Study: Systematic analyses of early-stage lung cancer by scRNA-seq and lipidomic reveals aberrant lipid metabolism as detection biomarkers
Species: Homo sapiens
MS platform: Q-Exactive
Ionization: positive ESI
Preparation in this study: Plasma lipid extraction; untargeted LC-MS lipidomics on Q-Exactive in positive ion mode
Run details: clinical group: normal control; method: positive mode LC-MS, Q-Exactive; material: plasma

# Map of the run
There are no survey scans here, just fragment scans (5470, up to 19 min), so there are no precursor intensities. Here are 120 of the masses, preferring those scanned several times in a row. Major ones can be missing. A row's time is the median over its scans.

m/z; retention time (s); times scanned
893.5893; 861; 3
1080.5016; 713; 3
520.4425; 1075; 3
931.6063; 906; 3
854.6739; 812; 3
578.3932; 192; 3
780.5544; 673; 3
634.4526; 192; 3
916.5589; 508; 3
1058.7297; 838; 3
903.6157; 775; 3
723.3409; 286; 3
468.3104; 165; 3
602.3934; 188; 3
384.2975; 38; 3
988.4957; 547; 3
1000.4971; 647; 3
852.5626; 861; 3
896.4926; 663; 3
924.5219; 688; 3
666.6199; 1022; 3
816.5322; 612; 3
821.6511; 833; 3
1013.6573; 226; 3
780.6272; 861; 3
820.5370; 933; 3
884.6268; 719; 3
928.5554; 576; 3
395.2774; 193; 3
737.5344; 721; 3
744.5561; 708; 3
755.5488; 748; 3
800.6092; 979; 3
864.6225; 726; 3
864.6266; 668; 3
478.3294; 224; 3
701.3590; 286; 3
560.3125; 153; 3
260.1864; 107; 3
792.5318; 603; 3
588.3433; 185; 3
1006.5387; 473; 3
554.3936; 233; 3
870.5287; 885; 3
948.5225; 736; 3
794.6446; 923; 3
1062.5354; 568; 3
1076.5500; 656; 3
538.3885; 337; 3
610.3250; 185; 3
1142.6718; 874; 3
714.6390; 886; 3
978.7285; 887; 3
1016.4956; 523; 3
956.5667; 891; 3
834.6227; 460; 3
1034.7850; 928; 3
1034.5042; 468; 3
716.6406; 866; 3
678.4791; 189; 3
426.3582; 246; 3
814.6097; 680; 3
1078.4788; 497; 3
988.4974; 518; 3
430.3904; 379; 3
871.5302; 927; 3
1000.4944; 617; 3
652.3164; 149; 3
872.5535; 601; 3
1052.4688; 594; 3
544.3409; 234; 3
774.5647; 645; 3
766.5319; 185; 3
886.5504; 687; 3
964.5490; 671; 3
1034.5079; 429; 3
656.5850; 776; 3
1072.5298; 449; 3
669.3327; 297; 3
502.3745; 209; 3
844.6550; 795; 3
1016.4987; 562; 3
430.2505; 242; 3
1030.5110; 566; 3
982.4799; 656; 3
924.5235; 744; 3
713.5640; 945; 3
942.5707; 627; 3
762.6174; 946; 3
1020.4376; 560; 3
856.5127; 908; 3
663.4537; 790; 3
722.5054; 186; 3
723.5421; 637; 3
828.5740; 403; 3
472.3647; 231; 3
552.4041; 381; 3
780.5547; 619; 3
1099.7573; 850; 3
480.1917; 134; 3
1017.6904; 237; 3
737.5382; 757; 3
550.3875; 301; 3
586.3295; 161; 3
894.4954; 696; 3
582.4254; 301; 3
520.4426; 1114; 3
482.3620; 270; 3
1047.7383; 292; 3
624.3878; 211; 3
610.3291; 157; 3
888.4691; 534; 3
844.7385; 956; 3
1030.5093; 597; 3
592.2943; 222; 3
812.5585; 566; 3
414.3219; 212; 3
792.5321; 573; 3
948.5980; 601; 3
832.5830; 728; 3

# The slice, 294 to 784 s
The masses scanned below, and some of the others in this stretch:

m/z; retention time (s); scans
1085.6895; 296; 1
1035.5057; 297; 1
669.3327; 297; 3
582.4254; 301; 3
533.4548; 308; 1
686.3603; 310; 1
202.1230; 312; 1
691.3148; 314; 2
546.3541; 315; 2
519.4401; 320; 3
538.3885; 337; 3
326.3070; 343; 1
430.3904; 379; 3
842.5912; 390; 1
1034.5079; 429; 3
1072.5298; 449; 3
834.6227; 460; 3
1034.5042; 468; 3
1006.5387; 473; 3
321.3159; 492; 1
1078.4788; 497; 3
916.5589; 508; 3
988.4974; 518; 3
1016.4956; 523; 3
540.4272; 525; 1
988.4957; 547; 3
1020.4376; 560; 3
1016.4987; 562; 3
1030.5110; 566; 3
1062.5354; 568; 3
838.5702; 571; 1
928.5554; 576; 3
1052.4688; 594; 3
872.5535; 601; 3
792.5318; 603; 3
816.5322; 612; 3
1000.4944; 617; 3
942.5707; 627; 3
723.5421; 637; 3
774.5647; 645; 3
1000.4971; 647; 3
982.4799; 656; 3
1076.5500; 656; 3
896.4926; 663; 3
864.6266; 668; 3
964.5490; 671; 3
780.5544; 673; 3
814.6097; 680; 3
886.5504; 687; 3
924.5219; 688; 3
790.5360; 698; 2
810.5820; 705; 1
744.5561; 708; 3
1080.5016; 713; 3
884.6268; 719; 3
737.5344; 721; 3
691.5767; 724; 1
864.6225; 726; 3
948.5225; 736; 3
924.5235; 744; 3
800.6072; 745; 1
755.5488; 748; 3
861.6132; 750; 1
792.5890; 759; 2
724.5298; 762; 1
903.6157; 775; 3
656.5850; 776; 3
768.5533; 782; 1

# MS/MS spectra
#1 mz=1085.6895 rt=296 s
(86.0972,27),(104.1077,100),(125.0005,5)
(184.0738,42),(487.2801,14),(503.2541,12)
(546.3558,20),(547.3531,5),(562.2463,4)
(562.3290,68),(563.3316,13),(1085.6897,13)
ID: Ion formula C52H108KN2O14P2+; adduct and structure open. Another ion of the same compound would help confirm this. Estimated probability 0.92.
Assigned peaks:
- m/z 1085.6897 C52H108KN2O14P2+ precursor
- m/z 104.1077 C5H14NO+
- m/z 86.0972 C5H12N+

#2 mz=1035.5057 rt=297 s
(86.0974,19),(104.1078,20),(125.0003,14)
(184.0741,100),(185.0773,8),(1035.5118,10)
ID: Low-mass fragments fit 104.1078 C5H14NO+, 86.0974 C5H12N+.

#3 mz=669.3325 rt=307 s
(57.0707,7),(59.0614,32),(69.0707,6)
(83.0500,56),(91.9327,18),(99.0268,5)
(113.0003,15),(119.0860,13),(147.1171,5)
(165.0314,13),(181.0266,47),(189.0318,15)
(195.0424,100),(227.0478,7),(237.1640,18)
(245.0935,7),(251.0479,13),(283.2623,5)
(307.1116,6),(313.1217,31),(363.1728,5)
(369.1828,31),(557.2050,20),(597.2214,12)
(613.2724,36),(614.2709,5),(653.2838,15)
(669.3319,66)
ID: C34H55O9P2+; most likely C34H54O9P2 as [M+H]+. No structure assigned. A better scan would help confirm this. Estimated probability 0.79.
Assigned peaks:
- m/z 669.3319 C34H55O9P2+ precursor
- m/z 613.2724 C30H47O9P2+
- m/z 369.1828 C19H30O5P+
- m/z 313.1217 C15H22O5P+
- m/z 245.0935 C11H18O4P+
- m/z 227.0478 C10H12O4P+
- m/z 195.0424 C6H12O5P+
- m/z 189.0318 C7H10O4P+
- m/z 181.0266 C5H10O5P+
- m/z 165.0314 C5H10O4P+
- m/z 147.1171 C11H15+
- m/z 119.0860 C9H11+
- m/z 113.0003 CH6O4P+
- m/z 83.0500 C5H7O+
- m/z 69.0707 C5H9+
- m/z 57.0707 C4H9+
Possible structures for C34H54O9P2 [M+H]+ (probability):
- COP(=O)(OCC1(CO)COP(=O)(Oc2ccc(C(C)(C)C)cc2C(C)(C)C)OC1)Oc1ccc(C(C)(C)C)cc1C(C)(C)C (in silico): 15%
- none of these: 85%

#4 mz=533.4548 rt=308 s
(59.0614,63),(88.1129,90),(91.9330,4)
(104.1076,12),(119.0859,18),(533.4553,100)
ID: Ion formula C32H62NaO4+; adduct and structure open. Another ion of the same compound would help confirm this. Some main peaks are unassigned, so the spectrum may be mixed.

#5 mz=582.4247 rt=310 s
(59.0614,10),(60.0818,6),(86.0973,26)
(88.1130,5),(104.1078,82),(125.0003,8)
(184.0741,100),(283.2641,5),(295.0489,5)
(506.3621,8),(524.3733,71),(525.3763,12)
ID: Low-mass fragments fit 104.1078 C5H14NO+, 86.0973 C5H12N+, 60.0818 C3H10N+, 59.0614 C2H7N2+.

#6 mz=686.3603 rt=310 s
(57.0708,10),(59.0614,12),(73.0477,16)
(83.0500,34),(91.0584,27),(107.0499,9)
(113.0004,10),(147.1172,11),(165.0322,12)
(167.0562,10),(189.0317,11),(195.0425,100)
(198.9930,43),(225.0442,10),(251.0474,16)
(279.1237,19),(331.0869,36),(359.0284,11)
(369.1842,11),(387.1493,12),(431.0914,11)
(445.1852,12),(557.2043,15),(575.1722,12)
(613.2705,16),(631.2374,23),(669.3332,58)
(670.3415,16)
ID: C34H58NO9P2+; most likely C34H54O9P2 as [M+NH4]+. No structure assigned. A better scan would help confirm this. Estimated probability 0.74.
Assigned peaks:
- m/z 670.3415 C34H56O9P2+•
- m/z 669.3332 C34H55O9P2+
- m/z 613.2705 C30H47O9P2+
- m/z 431.0914 C17H23NO8P2+•
- m/z 369.1842 C19H30O5P+
- m/z 331.0869 C14H21O5P2+
- m/z 279.1237 C15H19O5+
- m/z 225.0442 C7H15O4P2+
- m/z 198.9930 C4H9O5P2+
- m/z 195.0425 C6H12O5P+
- m/z 189.0317 C7H10O4P+
- m/z 167.0562 C5H11O6+
- m/z 165.0322 C5H10O4P+
- m/z 147.1172 C11H15+
- m/z 113.0004 CH6O4P+
- m/z 107.0499 C7H7O+
- m/z 83.0500 C5H7O+
- m/z 57.0708 C4H9+

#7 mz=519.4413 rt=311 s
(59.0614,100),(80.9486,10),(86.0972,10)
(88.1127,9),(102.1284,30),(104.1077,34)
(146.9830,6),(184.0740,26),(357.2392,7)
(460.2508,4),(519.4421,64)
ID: Low-mass fragments fit 104.1077 C5H14NO+, 102.1284 C6H16N+, 88.1127 C5H14N+, 86.0972 C5H12N+, 59.0614 C2H7N2+.

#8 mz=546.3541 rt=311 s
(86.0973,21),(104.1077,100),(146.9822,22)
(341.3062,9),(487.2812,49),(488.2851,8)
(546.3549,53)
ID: C26H54NNaO7P+; most likely C26H54NO7P as [M+Na]+. No structure assigned. Estimated probability 0.99. Likely class: Glycerophospholipids.
Assigned peaks:
- m/z 546.3549 C26H54NNaO7P+ precursor
- m/z 487.2812 C23H45NaO7P+
- m/z 341.3062 C21H41O3+
- m/z 146.9822 C2H5NaO4P+
- m/z 104.1077 C5H14NO+
- m/z 86.0973 C5H12N+

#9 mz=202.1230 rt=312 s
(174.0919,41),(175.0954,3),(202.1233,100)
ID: Tentatively 6-ethoxy-2,4-dimethylquinoline, CCOc1ccc2nc(C)cc(C)c2c1 (C13H15NO, [M+H]+). Estimated probability 0.67. Likely class: Quinolines and derivatives.
Assigned peaks:
- m/z 202.1233 C13H16NO+ precursor
- m/z 174.0919 C11H12NO+
Possible structures for C13H15NO [M+H]+ (probability):
- 6-ethoxy-2,4-dimethylquinoline, CCOc1ccc2nc(C)cc(C)c2c1: 67%
- none of these: 33%

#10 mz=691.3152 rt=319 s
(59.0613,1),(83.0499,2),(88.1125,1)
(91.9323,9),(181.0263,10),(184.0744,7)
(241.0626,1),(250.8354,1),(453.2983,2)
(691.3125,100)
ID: Appears at about the same time as scan 6, and together they fit one molecule, C34H54O9P2, as [M+NH4]+ there and [M+Na]+ here. Going by this scan only: Low-mass fragments fit 88.1125 C5H14N+, 59.0613 C2H7N2+.

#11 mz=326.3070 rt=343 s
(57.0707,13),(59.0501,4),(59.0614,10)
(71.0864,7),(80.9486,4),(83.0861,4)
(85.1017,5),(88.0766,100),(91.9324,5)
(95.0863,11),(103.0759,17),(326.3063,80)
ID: C20H40NO2+; most likely C20H39NO2 as [M+H]+. No structure assigned. Estimated probability 0.72.
Assigned peaks:
- m/z 326.3063 C20H40NO2+ precursor
- m/z 103.0759 C5H11O2+
- m/z 95.0863 C7H11+
- m/z 88.0766 C4H10NO+
- m/z 85.1017 C6H13+
- m/z 83.0861 C6H11+
- m/z 71.0864 C5H11+
- m/z 59.0501 C3H7O+
- m/z 57.0707 C4H9+
Possible structures for C20H39NO2 [M+H]+ (probability):
- 1-morpholin-4-ylhexadecan-1-one, CCCCCCCCCCCCCCCC(=O)N1CCOCC1: 44%
- none of these: 56%

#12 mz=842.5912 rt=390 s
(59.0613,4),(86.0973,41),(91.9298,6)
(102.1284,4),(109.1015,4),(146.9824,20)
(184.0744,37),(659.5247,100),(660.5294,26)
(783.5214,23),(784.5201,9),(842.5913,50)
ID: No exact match. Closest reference: PC 34:0 ([M+Na]+ 784.5827), shifted by +58.0055 (+C2H2O2). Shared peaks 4, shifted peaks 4. Ion C44H86NNaO10P+, neutral C44H86NO10P. The scaffold is a hypothesis.
Assigned peaks:
- m/z 842.5913 C44H86NNaO10P+ precursor
- m/z 784.5201 C40H76NNaO10P+
- m/z 783.5214 C41H77NaO10P+
- m/z 146.9824 C2H5NaO4P+
- m/z 86.0973 C5H12N+

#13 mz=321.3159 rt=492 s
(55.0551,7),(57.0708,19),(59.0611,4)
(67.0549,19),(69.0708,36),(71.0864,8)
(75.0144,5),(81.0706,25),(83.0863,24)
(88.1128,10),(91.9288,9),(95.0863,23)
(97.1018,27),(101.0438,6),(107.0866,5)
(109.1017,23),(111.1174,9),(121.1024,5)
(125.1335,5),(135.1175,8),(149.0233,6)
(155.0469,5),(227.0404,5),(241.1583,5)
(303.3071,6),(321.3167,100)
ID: Ion formula C22H41O+; adduct and structure open. Estimated probability 1.00. Likely class: Fatty Acyls. Possibly formed in the source.
Assigned peaks:
- m/z 321.3167 C22H41O+ precursor
- m/z 303.3071 C22H39+
- m/z 135.1175 C10H15+
- m/z 125.1335 C9H17+
- m/z 121.1024 C9H13+
- m/z 111.1174 C8H15+
- m/z 109.1017 C8H13+
- m/z 107.0866 C8H11+
- m/z 97.1018 C7H13+
- m/z 95.0863 C7H11+
- m/z 83.0863 C6H11+
- m/z 81.0706 C6H9+
- m/z 71.0864 C5H11+
- m/z 69.0708 C5H9+
- m/z 67.0549 C5H7+
- m/z 57.0708 C4H9+
- m/z 55.0551 C4H7+

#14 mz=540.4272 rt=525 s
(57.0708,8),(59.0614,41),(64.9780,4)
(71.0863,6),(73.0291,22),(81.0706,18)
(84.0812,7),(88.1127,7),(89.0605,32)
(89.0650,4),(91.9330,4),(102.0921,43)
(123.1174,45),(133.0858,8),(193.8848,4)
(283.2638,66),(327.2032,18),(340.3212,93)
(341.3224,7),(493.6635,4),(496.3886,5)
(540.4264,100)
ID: C31H58NO6+; most likely C31H57NO6 as [M+H]+. No structure assigned. Estimated probability 0.90. Likely class: Fatty Acyls.
Assigned peaks:
- m/z 540.4264 C31H58NO6+ precursor
- m/z 340.3212 C21H42NO2+
- m/z 283.2638 C18H35O2+
- m/z 123.1174 C9H15+
- m/z 102.0921 C5H12NO+
- m/z 88.1127 C5H14N+
- m/z 84.0812 C5H10N+
- m/z 81.0706 C6H9+
- m/z 73.0291 C3H5O2+
- m/z 71.0863 C5H11+
- m/z 57.0708 C4H9+
Possible structures for C31H57NO6 [M+H]+ (probability):
- CCCCCCCCCCCCCCCC(=O)OCCN1C(C)(C)CC(OC(=O)CCC(=O)O)CC1(C)C (in silico): 23%
- none of these: 77%

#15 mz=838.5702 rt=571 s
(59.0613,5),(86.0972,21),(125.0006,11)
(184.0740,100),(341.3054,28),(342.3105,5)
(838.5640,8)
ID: Low-mass fragments fit 86.0972 C5H12N+, 59.0613 C2H7N2+.

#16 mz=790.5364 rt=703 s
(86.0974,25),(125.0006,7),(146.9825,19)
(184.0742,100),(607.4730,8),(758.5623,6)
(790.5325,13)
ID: Best ion formula, uncertain: C45H77NO8P+.
Assigned peaks:
- m/z 125.0006 C2H6O4P+
- m/z 86.0974 C5H12N+

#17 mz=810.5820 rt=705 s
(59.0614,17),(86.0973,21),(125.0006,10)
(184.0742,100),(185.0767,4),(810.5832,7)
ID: Low-mass fragments fit 86.0973 C5H12N+, 59.0614 C2H7N2+.

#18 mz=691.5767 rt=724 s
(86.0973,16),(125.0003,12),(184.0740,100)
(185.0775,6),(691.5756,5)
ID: SM 33:0;O2, C38H79N2O6P, [M+H]+; sphingomyelin by its class-specific fragments.
Assigned peaks:
- m/z 691.5756 C38H80N2O6P+ precursor
- m/z 125.0003 C2H6O4P+
- m/z 86.0973 C5H12N+

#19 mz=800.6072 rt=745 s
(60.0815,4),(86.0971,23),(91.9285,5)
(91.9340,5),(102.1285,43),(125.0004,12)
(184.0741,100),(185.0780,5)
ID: Low-mass fragments fit 102.1285 C6H16N+, 86.0971 C5H12N+.

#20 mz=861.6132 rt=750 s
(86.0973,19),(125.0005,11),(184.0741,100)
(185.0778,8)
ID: Best ion formula, uncertain: C49H86N2O8P+.
Assigned peaks:
- m/z 125.0005 C2H6O4P+
- m/z 86.0973 C5H12N+

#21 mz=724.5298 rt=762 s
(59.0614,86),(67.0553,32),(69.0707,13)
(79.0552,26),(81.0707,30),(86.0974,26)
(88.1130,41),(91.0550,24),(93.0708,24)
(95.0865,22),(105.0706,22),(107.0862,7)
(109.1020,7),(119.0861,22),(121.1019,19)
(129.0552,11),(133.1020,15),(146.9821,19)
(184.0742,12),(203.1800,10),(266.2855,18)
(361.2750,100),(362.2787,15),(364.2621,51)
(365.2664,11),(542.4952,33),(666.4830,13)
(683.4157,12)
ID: Ion formula C41H75NO7P+; adduct and structure open. Estimated probability 0.99. Likely class: Glycerophospholipids.
Assigned peaks:
- m/z 542.4952 C36H64NO2+
- m/z 364.2621 C18H39NO4P+
- m/z 361.2750 C23H37O3+
- m/z 266.2855 C18H36N+
- m/z 203.1800 C15H23+
- m/z 133.1020 C10H13+
- m/z 129.0552 C6H9O3+
- m/z 121.1019 C9H13+
- m/z 119.0861 C9H11+
- m/z 109.1020 C8H13+
- m/z 107.0862 C8H11+
- m/z 105.0706 C8H9+
- m/z 95.0865 C7H11+
- m/z 93.0708 C7H9+
- m/z 91.0550 C7H7+
- m/z 88.1130 C5H14N+
- m/z 86.0974 C5H12N+
- m/z 81.0707 C6H9+
- m/z 79.0552 C6H7+
- m/z 69.0707 C5H9+
- m/z 67.0553 C5H7+

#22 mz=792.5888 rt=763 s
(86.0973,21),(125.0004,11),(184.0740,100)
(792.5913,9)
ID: Lipid PC O-38:6 (C46H82NO7P, [M+H]+); chains and positions are not fixed. Estimated probability 0.90.
Assigned peaks:
- m/z 792.5913 C46H83NO7P+ precursor
- m/z 125.0004 C2H6O4P+
- m/z 86.0973 C5H12N+

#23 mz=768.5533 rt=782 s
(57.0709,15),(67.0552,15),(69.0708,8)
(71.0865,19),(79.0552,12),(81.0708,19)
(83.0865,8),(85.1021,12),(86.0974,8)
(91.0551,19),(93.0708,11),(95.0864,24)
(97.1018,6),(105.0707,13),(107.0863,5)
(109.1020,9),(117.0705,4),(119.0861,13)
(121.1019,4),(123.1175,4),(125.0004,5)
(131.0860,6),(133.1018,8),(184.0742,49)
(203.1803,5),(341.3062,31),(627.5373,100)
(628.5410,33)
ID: Ion formula C43H79NO8P+; adduct and structure open. Estimated probability 1.00.
Assigned peaks:
- m/z 627.5373 C41H71O4+
- m/z 341.3062 C21H41O3+
- m/z 203.1803 C15H23+
- m/z 133.1018 C10H13+
- m/z 131.0860 C10H11+
- m/z 125.0004 C2H6O4P+
- m/z 123.1175 C9H15+
- m/z 121.1019 C9H13+
- m/z 119.0861 C9H11+
- m/z 117.0705 C9H9+
- m/z 109.1020 C8H13+
- m/z 107.0863 C8H11+
- m/z 105.0707 C8H9+
- m/z 97.1018 C7H13+
- m/z 95.0864 C7H11+
- m/z 93.0708 C7H9+
- m/z 91.0551 C7H7+
- m/z 86.0974 C5H12N+
- m/z 85.1021 C6H13+
- m/z 83.0865 C6H11+
- m/z 81.0708 C6H9+
- m/z 79.0552 C6H7+
- m/z 71.0865 C5H11+
- m/z 69.0708 C5H9+
- m/z 67.0552 C5H7+
- m/z 57.0709 C4H9+

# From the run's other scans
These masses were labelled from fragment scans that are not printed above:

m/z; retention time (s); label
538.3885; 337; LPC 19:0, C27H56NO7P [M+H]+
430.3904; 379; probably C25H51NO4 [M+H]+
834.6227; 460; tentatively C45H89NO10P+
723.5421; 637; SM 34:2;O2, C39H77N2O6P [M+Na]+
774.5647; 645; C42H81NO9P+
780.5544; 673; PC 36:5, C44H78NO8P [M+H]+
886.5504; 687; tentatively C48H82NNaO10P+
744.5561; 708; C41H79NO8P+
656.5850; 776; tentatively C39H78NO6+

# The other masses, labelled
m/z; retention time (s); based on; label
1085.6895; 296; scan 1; probably C52H108KN2O14P2+
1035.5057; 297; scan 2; unknown
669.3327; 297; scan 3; probably C34H54O9P2 [M+H]+
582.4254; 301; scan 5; unknown
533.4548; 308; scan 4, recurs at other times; probably C32H62NaO4+ (the spectrum may be mixed) (perhaps background, or a peak's tail)
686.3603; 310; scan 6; probably C34H54O9P2 [M+NH4]+
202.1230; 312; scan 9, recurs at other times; tentatively 6-ethoxy-2,4-dimethylquinoline, C13H15NO [M+H]+ (perhaps background, or a peak's tail)
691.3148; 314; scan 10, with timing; probably [M+Na]+ of the molecule that gives 686.3603 (C34H54O9P2)
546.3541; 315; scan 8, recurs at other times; probably C26H54NO7P [M+Na]+ (perhaps background, or a peak's tail)
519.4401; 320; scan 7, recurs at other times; unknown (perhaps background, or a peak's tail)
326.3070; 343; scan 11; probably C20H39NO2 [M+H]+
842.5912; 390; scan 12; probably C44H86NO10P [M+Na]+
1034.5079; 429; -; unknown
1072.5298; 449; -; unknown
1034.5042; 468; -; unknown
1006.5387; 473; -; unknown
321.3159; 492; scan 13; C22H41O+
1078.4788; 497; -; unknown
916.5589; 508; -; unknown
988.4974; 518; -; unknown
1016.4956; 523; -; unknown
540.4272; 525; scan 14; probably C31H57NO6 [M+H]+
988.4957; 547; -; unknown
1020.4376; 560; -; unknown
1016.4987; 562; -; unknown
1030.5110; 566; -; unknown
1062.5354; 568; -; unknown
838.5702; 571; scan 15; unknown
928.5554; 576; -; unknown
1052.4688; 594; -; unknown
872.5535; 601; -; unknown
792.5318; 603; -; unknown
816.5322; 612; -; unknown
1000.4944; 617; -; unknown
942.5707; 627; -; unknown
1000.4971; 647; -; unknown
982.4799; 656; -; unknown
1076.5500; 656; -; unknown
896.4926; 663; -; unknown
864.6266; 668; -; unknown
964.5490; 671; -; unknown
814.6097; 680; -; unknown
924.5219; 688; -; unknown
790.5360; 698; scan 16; tentatively C45H77NO8P+
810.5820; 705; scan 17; unknown
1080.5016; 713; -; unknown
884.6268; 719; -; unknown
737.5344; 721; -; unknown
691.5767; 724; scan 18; SM 33:0;O2, C38H79N2O6P [M+H]+
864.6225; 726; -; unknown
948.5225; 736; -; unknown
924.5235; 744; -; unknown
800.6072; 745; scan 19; unknown
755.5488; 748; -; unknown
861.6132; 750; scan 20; tentatively C49H86N2O8P+
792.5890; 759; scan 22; PC O-38:6, C46H82NO7P [M+H]+
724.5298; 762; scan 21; C41H75NO7P+
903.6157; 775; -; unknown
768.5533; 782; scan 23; C43H79NO8P+

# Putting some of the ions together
- At 310 s, 2 masses probably come from one molecule, C34H54O9P2: 686.3603 [M+NH4]+ and 691.3148 [M+Na]+.